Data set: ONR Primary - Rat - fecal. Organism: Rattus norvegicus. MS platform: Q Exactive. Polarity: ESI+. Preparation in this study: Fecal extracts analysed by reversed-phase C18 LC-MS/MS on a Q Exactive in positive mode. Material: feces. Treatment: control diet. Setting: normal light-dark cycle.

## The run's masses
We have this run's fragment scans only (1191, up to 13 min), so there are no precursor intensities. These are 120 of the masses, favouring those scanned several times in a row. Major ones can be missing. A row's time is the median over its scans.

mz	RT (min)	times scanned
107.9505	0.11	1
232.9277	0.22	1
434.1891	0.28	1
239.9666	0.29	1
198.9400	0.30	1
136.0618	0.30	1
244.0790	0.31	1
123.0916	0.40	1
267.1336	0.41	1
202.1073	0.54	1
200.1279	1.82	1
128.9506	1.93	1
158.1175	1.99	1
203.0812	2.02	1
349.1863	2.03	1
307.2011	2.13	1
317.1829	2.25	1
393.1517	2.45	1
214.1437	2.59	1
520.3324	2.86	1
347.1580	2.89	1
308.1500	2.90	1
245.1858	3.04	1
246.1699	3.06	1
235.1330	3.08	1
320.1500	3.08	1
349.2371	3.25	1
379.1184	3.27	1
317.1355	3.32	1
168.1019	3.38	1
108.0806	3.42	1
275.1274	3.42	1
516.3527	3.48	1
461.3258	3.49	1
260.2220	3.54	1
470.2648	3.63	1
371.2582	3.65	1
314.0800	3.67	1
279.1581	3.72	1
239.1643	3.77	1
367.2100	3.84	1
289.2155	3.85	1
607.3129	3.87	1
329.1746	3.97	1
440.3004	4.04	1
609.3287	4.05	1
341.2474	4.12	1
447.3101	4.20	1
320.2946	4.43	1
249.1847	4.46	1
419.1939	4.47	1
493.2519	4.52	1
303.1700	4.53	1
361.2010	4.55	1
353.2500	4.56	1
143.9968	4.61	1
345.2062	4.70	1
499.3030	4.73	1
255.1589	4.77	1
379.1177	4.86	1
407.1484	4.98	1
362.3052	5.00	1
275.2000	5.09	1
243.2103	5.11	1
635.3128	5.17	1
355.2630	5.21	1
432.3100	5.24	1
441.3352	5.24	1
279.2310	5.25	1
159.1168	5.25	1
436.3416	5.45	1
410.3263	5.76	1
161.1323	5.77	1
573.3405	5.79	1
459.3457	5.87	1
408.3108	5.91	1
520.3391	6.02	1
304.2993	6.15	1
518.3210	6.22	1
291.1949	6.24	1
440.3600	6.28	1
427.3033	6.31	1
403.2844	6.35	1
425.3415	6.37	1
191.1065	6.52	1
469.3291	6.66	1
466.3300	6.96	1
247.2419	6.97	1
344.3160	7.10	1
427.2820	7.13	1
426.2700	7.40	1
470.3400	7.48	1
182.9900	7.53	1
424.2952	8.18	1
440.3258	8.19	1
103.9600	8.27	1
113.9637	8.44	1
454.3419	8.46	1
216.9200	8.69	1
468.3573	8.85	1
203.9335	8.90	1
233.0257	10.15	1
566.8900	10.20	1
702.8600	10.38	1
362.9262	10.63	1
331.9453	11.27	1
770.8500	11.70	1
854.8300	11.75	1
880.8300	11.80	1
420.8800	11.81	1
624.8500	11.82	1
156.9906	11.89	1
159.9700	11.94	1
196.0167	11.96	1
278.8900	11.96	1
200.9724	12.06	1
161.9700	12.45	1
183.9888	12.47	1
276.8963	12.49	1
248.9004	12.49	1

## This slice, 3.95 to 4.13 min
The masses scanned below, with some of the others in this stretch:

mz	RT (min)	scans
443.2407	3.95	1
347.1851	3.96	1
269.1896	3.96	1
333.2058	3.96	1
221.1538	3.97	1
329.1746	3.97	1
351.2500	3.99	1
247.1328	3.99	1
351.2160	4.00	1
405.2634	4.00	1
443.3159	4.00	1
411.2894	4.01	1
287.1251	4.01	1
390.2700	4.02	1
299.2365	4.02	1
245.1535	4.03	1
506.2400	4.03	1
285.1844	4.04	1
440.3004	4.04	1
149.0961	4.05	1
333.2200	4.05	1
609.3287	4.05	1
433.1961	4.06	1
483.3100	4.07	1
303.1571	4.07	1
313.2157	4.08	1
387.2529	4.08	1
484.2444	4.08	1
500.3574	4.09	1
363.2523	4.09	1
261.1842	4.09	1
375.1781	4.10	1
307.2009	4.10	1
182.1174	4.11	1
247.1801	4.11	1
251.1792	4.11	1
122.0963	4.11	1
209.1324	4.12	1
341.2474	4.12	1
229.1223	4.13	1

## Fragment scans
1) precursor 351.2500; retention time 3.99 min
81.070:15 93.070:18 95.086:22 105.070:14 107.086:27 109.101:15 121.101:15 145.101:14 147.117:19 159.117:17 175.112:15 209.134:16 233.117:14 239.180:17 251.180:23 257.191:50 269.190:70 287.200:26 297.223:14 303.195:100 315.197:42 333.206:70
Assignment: Low-mass fragments fit 147.117 C11H15+, 145.101 C11H13+, 121.101 C9H13+, 109.101 C8H13+, 107.086 C8H11+, 105.070 C8H9+, 95.086 C7H11+, 93.070 C7H9+, 81.070 C6H9+. Formula: undetermined. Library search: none.

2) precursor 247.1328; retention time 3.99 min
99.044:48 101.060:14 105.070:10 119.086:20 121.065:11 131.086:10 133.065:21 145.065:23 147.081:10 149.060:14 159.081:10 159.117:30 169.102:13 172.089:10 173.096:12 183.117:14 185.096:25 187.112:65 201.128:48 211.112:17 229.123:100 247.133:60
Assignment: Composition C15H19O3+; not identified further.
Peak formulas, by exact mass:
99.044 C5H7O2+
101.060 C5H9O2+
105.070 C8H9+
119.086 C9H11+
121.065 C8H9O+
131.086 C10H11+
133.065 C9H9O+
145.065 C10H9O+
147.081 C10H11O+
149.060 C9H9O2+ (loss of C6H10O)
159.081 C11H11O+ (loss of C4H8O2)
159.117 C12H15+ (loss of C3H4O3)
169.102 C13H13+ (loss of C2H6O3)
172.089 C12H12O+•
173.096 C12H13O+ (loss of C3H6O2)
183.117 C14H15+ (loss of CH2O2 + H2O)
185.096 C13H13O+ (loss of C2H6O2)
187.112 C13H15O+ (loss of C2H4O2)
201.128 C14H17O+ (loss of CH2O2)
211.112 C15H15O+ (loss of 2 H2O)
229.123 C15H17O2+ (loss of H2O)
247.133 precursor

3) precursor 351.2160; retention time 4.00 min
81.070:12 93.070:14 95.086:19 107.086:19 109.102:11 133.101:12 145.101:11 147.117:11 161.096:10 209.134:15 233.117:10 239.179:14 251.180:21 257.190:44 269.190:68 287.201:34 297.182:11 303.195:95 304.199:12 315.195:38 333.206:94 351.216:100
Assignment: Composition C20H31O5+; not identified further.
Peak formulas, by exact mass:
81.070 C6H9+
93.070 C7H9+
95.086 C7H11+
107.086 C8H11+
109.102 C8H13+
133.101 C10H13+
145.101 C11H13+
147.117 C11H15+
161.096 C11H13O+
233.117 C14H17O3+
239.179 C18H23+
251.180 C19H23+
257.190 C18H25O+ (loss of C2H6O4)
269.190 C19H25O+
287.201 C19H27O2+ (loss of CH2O2 + H2O)
303.195 C19H27O3+ (loss of CH4O2)
315.195 C20H27O3+ (loss of 2 H2O)
333.206 C20H29O4+ (loss of H2O)
351.216 precursor

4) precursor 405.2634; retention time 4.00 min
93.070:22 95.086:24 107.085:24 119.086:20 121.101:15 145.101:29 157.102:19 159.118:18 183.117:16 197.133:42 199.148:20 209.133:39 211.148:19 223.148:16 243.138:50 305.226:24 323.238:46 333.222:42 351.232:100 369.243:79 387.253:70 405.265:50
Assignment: Composition C24H37O5+; not identified further.
Peak formulas, by exact mass:
93.070 C7H9+
95.086 C7H11+
107.085 C8H11+
119.086 C9H11+
121.101 C9H13+
145.101 C11H13+
157.102 C12H13+
159.118 C12H15+
183.117 C14H15+
197.133 C15H17+
199.148 C15H19+
209.133 C16H17+
211.148 C16H19+
243.138 C16H19O2+
305.226 C23H29+
323.238 C23H31O+
333.222 C24H29O+
351.232 C24H31O2+ (loss of 3 H2O)
369.243 C24H33O3+ (loss of 2 H2O)
387.253 C24H35O4+ (loss of H2O)
405.265 precursor

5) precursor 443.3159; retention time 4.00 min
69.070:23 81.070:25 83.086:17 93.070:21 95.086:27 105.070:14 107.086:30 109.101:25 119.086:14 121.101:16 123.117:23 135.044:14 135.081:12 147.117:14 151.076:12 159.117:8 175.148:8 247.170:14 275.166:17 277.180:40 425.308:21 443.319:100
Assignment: Composition C28H43O4+; not identified further.
Peak formulas, by exact mass:
69.070 C5H9+
81.070 C6H9+
83.086 C6H11+
93.070 C7H9+
95.086 C7H11+
105.070 C8H9+
107.086 C8H11+
109.101 C8H13+
119.086 C9H11+
121.101 C9H13+
123.117 C9H15+
135.044 C8H7O2+
135.081 C9H11O+
147.117 C11H15+
151.076 C9H11O2+
159.117 C12H15+
175.148 C13H19+
247.170 C16H23O2+
275.166 C17H23O3+
277.180 C17H25O3+
425.308 C28H41O3+ (loss of H2O)
443.319 precursor

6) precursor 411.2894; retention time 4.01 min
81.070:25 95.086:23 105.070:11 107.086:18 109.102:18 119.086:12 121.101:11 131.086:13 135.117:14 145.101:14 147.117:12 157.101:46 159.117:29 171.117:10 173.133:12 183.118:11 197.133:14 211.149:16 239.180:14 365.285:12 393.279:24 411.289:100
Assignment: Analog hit: a known compound | CC(CCC(O)C(C)C(=O)O)C1CCC2C3C(O)CC4CC(O)CCC4(C)C3CCC12C | [M+H-2H2O]+ | delta -4.0313 | -H4. Ion formula C27H39O3+. The scaffold is a hypothesis.
Peak formulas, by exact mass:
95.086 C7H11+
105.070 C8H9+
107.086 C8H11+
109.102 C8H13+
119.086 C9H11+
121.101 C9H13+
131.086 C10H11+
135.117 C10H15+
145.101 C11H13+
147.117 C11H15+
157.101 C12H13+
159.117 C12H15+
171.117 C13H15+
173.133 C13H17+
183.118 C14H15+
197.133 C15H17+
211.149 C16H19+
239.180 C18H23+
393.279 C27H37O2+ (loss of H2O)
411.289 precursor

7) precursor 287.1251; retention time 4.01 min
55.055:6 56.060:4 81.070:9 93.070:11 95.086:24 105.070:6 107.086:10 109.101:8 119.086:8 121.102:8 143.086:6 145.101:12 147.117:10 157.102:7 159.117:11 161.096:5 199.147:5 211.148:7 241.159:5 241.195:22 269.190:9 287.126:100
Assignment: Likely formula C15H20O4 ([M+Na]+, ion C15H20NaO4+).
Peak formulas, by exact mass:
55.055 C4H7+
81.070 C6H9+
93.070 C7H9+
95.086 C7H11+
105.070 C8H9+
107.086 C8H11+
109.101 C8H13+
119.086 C9H11+
121.102 C9H13+
143.086 C11H11+
145.101 C11H13+
147.117 C11H15+
157.102 C12H13+
159.117 C12H15+
161.096 C11H13O+
287.126 precursor

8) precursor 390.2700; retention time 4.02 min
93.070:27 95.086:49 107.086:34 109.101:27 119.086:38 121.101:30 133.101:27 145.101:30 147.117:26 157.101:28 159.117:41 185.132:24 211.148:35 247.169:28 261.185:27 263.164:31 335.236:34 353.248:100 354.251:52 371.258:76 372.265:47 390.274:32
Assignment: Low-mass fragments fit 159.117 C12H15+, 157.101 C12H13+, 147.117 C11H15+, 145.101 C11H13+, 133.101 C10H13+, 121.101 C9H13+, 119.086 C9H11+, 109.101 C8H13+, 107.086 C8H11+, 95.086 C7H11+, 93.070 C7H9+. Formula: undetermined. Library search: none.

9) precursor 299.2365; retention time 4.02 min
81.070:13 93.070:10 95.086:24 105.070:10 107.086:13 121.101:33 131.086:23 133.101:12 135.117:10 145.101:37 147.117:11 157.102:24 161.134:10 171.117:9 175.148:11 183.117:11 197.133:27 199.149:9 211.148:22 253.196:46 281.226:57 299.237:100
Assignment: Composition C21H31O+; not identified further.
Peak formulas, by exact mass:
81.070 C6H9+
93.070 C7H9+
95.086 C7H11+
105.070 C8H9+
107.086 C8H11+
121.101 C9H13+
131.086 C10H11+
133.101 C10H13+
135.117 C10H15+
145.101 C11H13+
147.117 C11H15+
157.102 C12H13+
171.117 C13H15+
175.148 C13H19+
183.117 C14H15+
197.133 C15H17+
199.149 C15H19+
211.148 C16H19+ (loss of C5H12O)
253.196 C19H25+ (loss of C2H6O)
281.226 C21H29+ (loss of H2O)
299.237 precursor

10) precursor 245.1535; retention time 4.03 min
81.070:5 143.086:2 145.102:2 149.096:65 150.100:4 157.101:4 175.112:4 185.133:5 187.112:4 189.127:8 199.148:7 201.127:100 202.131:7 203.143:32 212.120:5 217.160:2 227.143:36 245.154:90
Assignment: Composition C16H21O2+; not identified further.
Peak formulas, by exact mass:
81.070 C6H9+
149.096 C10H13O+ (loss of C6H8O)
175.112 C12H15O+ (loss of C4H6O)
185.133 C14H17+ (loss of C2H4O2)
187.112 C13H15O+ (loss of C3H6O)
189.127 C13H17O+ (loss of C3H4O)
199.148 C15H19+ (loss of CH2O2)
201.127 C14H17O+ (loss of C2H4O)
203.143 C14H19O+ (loss of C2H2O)
227.143 C16H19O+ (loss of H2O)
245.154 precursor

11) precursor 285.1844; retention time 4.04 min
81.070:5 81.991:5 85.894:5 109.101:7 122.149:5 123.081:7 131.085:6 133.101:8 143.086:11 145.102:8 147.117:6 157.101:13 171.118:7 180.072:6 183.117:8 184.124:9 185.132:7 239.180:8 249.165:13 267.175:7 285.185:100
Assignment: Composition C19H25O2+; not identified further.
Peak formulas, by exact mass:
81.070 C6H9+
109.101 C8H13+
123.081 C8H11O+
131.085 C10H11+
133.101 C10H13+
143.086 C11H11+
145.102 C11H13+
147.117 C11H15+
157.101 C12H13+
171.118 C13H15+
183.117 C14H15+
184.124 C14H16+•
185.132 C14H17+
239.180 C18H23+ (loss of CH2O2)
249.165 C19H21+ (loss of 2 H2O)
267.175 C19H23O+ (loss of H2O)
285.185 precursor

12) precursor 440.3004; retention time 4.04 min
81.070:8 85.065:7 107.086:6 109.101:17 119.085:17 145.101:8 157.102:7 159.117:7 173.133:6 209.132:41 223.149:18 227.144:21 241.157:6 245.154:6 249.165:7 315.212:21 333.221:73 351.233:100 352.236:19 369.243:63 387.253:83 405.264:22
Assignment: Likely formula C24H38O6 ([M+NH4]+, ion C24H42NO6+). Class: Steroids and steroid derivatives.
Peak formulas, by exact mass:
81.070 C6H9+
85.065 C5H9O+
107.086 C8H11+
109.101 C8H13+
119.085 C9H11+
145.101 C11H13+
157.102 C12H13+
159.117 C12H15+
173.133 C13H17+
209.132 C16H17+
223.149 C17H19+
227.144 C16H19O+
351.233 C24H31O2+
369.243 C24H33O3+
387.253 C24H35O4+ (loss of 2 H2O + NH3)
405.264 C24H37O5+ (loss of H2O + NH3)
Candidates for C24H38O6 [M+NH4]+, with the chance of each:
CC(CCC(=O)O)C1CCC2C3C(=O)C(O)C4CC(O)CCC4(C)C3CC(O)C12C (0.15)
CC(CCC(=O)O)C1CCC2C3C(O)CC4CC(=O)C(O)CC4(C)C3CC(O)C12C (0.03)
not listed (0.82)

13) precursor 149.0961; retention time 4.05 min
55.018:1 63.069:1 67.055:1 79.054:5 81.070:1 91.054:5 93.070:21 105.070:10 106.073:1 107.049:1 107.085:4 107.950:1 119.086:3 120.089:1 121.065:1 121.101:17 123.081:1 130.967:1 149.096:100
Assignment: Composition C10H13O+; not identified further.
Peak formulas, by exact mass:
79.054 C6H7+ (loss of C4H6O)
81.070 C6H9+ (loss of C4H4O)
91.054 C7H7+ (loss of C3H6O)
93.070 C7H9+ (loss of C3H4O)
105.070 C8H9+ (loss of C2H4O)
107.049 C7H7O+ (loss of C3H6)
107.085 C8H11+ (loss of C2H2O)
119.086 C9H11+ (loss of CH2O)
121.065 C8H9O+ (loss of C2H4)
121.101 C9H13+ (loss of CO)
123.081 C8H11O+ (loss of C2H2)
149.096 precursor

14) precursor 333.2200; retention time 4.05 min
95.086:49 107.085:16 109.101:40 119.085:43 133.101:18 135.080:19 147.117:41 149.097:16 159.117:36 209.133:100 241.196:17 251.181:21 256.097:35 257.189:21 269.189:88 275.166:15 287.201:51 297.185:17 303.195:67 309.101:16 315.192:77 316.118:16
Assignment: Tentative composition C24H29O+. Possibly formed in the source.
Peak formulas, by exact mass:
95.086 C7H11+
107.085 C8H11+
109.101 C8H13+
119.085 C9H11+
133.101 C10H13+
135.080 C9H11O+
147.117 C11H15+
149.097 C10H13O+
159.117 C12H15+
209.133 C16H17+
241.196 C18H25+ (loss of C6H4O)
251.181 C19H23+ (loss of C5H6O)
257.189 C18H25O+ (loss of C6H4)
269.189 C19H25O+ (loss of C5H4)

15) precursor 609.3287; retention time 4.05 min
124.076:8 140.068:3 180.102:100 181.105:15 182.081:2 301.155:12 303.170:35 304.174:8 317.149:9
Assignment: Tentative composition C33H45N4O7+.
Peak formulas, by exact mass:
124.076 C7H10NO+
180.102 C10H14NO2+
301.155 C17H21N2O3+
303.170 C17H23N2O3+
317.149 C17H21N2O4+

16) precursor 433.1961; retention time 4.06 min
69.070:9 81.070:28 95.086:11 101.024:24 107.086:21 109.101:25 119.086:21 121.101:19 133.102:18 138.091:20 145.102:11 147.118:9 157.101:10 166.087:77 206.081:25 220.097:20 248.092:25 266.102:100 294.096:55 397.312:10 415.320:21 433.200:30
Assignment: Composition C22H29N2O7+; not identified further.
Peak formulas, by exact mass:
69.070 C5H9+
81.070 C6H9+
95.086 C7H11+
101.024 C4H5O3+
107.086 C8H11+
109.101 C8H13+
119.086 C9H11+
121.101 C9H13+
133.102 C10H13+
138.091 C8H12NO+
145.102 C11H13+
147.118 C11H15+
157.101 C12H13+
166.087 C9H12NO2+
206.081 C11H12NO3+
220.097 C12H14NO3+
248.092 C13H14NO4+
266.102 C13H16NO5+
294.096 C14H16NO6+
433.200 precursor

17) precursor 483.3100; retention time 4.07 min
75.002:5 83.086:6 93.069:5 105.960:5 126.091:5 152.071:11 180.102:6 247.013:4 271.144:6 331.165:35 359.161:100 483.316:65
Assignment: Low-mass fragments fit 152.071 C8H10NO2+, 83.086 C6H11+. Formula: undetermined. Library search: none.

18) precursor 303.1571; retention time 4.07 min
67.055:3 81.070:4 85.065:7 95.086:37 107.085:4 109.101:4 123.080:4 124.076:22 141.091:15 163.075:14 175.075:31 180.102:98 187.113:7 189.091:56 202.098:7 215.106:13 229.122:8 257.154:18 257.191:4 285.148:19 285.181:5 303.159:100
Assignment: Low-mass fragments fit 95.086 C7H11+, 85.065 C5H9O+. Formula: undetermined. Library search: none.

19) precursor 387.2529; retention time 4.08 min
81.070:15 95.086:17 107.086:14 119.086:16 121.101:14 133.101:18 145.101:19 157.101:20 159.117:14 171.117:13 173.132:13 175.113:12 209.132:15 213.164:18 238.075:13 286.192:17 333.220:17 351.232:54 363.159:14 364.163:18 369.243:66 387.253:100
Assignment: Appears at about the same time as scan 12, and together they fit one molecule, C24H38O6, as [M+NH4]+ there and [M+H-2H2O]+ here. The ion is then C24H35O4+.
Peak formulas, by exact mass:
81.070 C6H9+
95.086 C7H11+
107.086 C8H11+
119.086 C9H11+
121.101 C9H13+
133.101 C10H13+
145.101 C11H13+
157.101 C12H13+
159.117 C12H15+
171.117 C13H15+
173.132 C13H17+
209.132 C16H17+
213.164 C16H21+
333.220 C24H29O+ (loss of 3 H2O)
351.232 C24H31O2+ (loss of 2 H2O)
369.243 C24H33O3+ (loss of H2O)
387.253 precursor

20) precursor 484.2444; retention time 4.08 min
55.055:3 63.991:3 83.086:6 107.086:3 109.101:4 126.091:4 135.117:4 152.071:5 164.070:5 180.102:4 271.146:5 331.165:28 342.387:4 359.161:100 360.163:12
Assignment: Composition C26H34N3O6+; not identified further.
Peak formulas, by exact mass:
83.086 C6H11+
126.091 C7H12NO+
135.117 C10H15+
152.071 C8H10NO2+
164.070 C9H10NO2+
180.102 C10H14NO2+
271.146 C16H19N2O2+
331.165 C18H23N2O4+
359.161 C19H23N2O5+

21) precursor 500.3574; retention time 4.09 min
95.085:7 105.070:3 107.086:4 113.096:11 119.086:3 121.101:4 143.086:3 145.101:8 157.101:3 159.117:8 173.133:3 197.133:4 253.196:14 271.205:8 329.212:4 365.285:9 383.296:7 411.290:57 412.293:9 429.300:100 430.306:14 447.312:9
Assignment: Tentatively CC(CCC(=O)C(O)C(O)CO)C1CCC2C3C(O)CC4CC(O)CCC4(C)C3CC(O)C12C or a related isomer (C27H46O7, [M+NH4]+).
Peak formulas, by exact mass:
95.085 C7H11+
107.086 C8H11+
113.096 C7H13O+
145.101 C11H13+
159.117 C12H15+
253.196 C19H25+
271.205 C19H27O+
365.285 C26H37O+
383.296 C26H39O2+
411.290 C27H39O3+
429.300 C27H41O4+
447.312 C27H43O5+ (loss of 2 H2O + NH3)

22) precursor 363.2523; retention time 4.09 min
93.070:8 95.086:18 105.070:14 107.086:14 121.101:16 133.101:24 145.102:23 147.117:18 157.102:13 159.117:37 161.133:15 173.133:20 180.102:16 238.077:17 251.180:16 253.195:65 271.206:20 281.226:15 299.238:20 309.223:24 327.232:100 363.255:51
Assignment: Likely formula C22H34O4 ([M+H]+, ion C22H35O4+). Class: Steroids and steroid derivatives.
Peak formulas, by exact mass:
93.070 C7H9+
95.086 C7H11+
105.070 C8H9+
107.086 C8H11+
121.101 C9H13+
133.101 C10H13+
145.102 C11H13+
147.117 C11H15+
157.102 C12H13+
159.117 C12H15+
161.133 C12H17+
173.133 C13H17+
251.180 C19H23+
253.195 C19H25+
271.206 C19H27O+ (loss of C3H8O3)
281.226 C21H29+
299.238 C21H31O+ (loss of CH2O2 + H2O)
327.232 C22H31O2+ (loss of 2 H2O)
363.255 precursor
Candidates, with the chance of each:
Dinorhyocholic acid, CC(C(=O)O)C1CCC2C3C(O)C(O)C4CC(O)CCC4(C)C3CCC12C as [M+H-H2O]+ (0.12)
CC1C(=O)OC2CC3C4CCC5CC(O)C(O)CC5(C)C4CCC3(C)C21 as [M+H]+ (0.09)
CC(C(=O)O)C1CCC2C3CCC4CC(O)CCC4(C)C3C(=O)CC12C as [M+H]+ (0.08)
Dinoravicholic acid, CC(C(=O)O)C1C(O)CC2C3C(O)CC4CC(O)CCC4(C)C3CCC21C as [M+H-H2O]+ (0.07)
not listed (0.64)

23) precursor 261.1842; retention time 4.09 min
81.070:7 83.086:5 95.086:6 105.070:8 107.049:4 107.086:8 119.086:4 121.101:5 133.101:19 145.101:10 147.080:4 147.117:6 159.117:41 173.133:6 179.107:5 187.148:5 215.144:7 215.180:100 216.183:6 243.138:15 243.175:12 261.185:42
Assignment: Composition C17H25O2+; not identified further.
Peak formulas, by exact mass:
81.070 C6H9+
83.086 C6H11+
95.086 C7H11+
105.070 C8H9+
107.049 C7H7O+
107.086 C8H11+
119.086 C9H11+
121.101 C9H13+
133.101 C10H13+
145.101 C11H13+
147.080 C10H11O+
147.117 C11H15+
159.117 C12H15+
173.133 C13H17+ (loss of C4H8O2)
179.107 C11H15O2+ (loss of C6H10)
187.148 C14H19+ (loss of C3H6O2)
215.144 C15H19O+ (loss of C2H6O)
215.180 C16H23+ (loss of CH2O2)
243.175 C17H23O+ (loss of H2O)
261.185 precursor

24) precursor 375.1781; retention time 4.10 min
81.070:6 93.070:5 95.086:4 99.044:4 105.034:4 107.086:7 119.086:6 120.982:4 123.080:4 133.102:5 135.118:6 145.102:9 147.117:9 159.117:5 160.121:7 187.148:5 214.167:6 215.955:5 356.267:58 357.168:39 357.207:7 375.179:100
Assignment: Tentative composition C19H28NaO6+.

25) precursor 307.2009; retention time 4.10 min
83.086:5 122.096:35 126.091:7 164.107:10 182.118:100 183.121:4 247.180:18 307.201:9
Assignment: Tentative composition C17H27N2O3+.
Peak formulas, by exact mass:
83.086 C6H11+
122.096 C8H12N+
126.091 C7H12NO+
164.107 C10H14NO+
182.118 C10H16NO2+
247.180 C15H23N2O+ (loss of C2H4O2)
307.201 precursor

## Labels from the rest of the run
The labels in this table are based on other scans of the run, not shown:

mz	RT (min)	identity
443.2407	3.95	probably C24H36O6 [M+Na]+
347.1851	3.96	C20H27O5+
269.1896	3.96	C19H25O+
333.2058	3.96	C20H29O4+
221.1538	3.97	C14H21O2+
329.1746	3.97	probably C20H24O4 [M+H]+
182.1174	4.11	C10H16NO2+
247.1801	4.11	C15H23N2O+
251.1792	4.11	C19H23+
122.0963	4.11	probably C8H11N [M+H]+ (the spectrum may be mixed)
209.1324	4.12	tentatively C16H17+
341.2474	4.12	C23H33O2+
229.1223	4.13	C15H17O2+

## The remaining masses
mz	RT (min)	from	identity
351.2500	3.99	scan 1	unassigned
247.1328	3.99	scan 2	C15H19O3+
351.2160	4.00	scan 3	C20H31O5+
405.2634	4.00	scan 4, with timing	probably [M+H-H2O]+ of the molecule that gives 440.3004 (C24H38O6)
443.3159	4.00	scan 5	C28H43O4+
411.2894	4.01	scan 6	C27H39O3+
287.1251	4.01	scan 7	probably C15H20O4 [M+Na]+
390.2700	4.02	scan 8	unassigned
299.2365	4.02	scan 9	C21H31O+
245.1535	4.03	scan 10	C16H21O2+
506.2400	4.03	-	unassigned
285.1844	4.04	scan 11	C19H25O2+
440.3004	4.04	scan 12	probably C24H38O6 [M+NH4]+
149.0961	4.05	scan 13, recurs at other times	C10H13O+ (perhaps background, or a peak's tail)
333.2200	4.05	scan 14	tentatively C24H29O+
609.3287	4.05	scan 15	tentatively C33H45N4O7+
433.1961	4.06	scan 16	C22H29N2O7+
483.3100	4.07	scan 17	unassigned
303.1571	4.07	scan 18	unassigned
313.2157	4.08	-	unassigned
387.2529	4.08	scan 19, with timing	probably [M+H-2H2O]+ of the molecule that gives 440.3004 (C24H38O6)
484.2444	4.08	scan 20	C26H34N3O6+
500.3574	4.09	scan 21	tentatively CC(CCC(=O)C(O)C(O)CO)C1CCC2C3C(O)CC4CC(O)CCC4(C)C3CC(O)C12C or an isomer, C27H46O7 [M+NH4]+
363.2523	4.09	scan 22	probably C22H34O4 [M+H]+
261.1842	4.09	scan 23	C17H25O2+
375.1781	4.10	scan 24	tentatively C19H28NaO6+
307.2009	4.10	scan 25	tentatively C17H27N2O3+

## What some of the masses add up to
- At 4.04 min, 3 masses probably come from one molecule, C24H38O6: 440.3004 [M+NH4]+, 405.2634 [M+H-H2O]+ and 387.2529 [M+H-2H2O]+.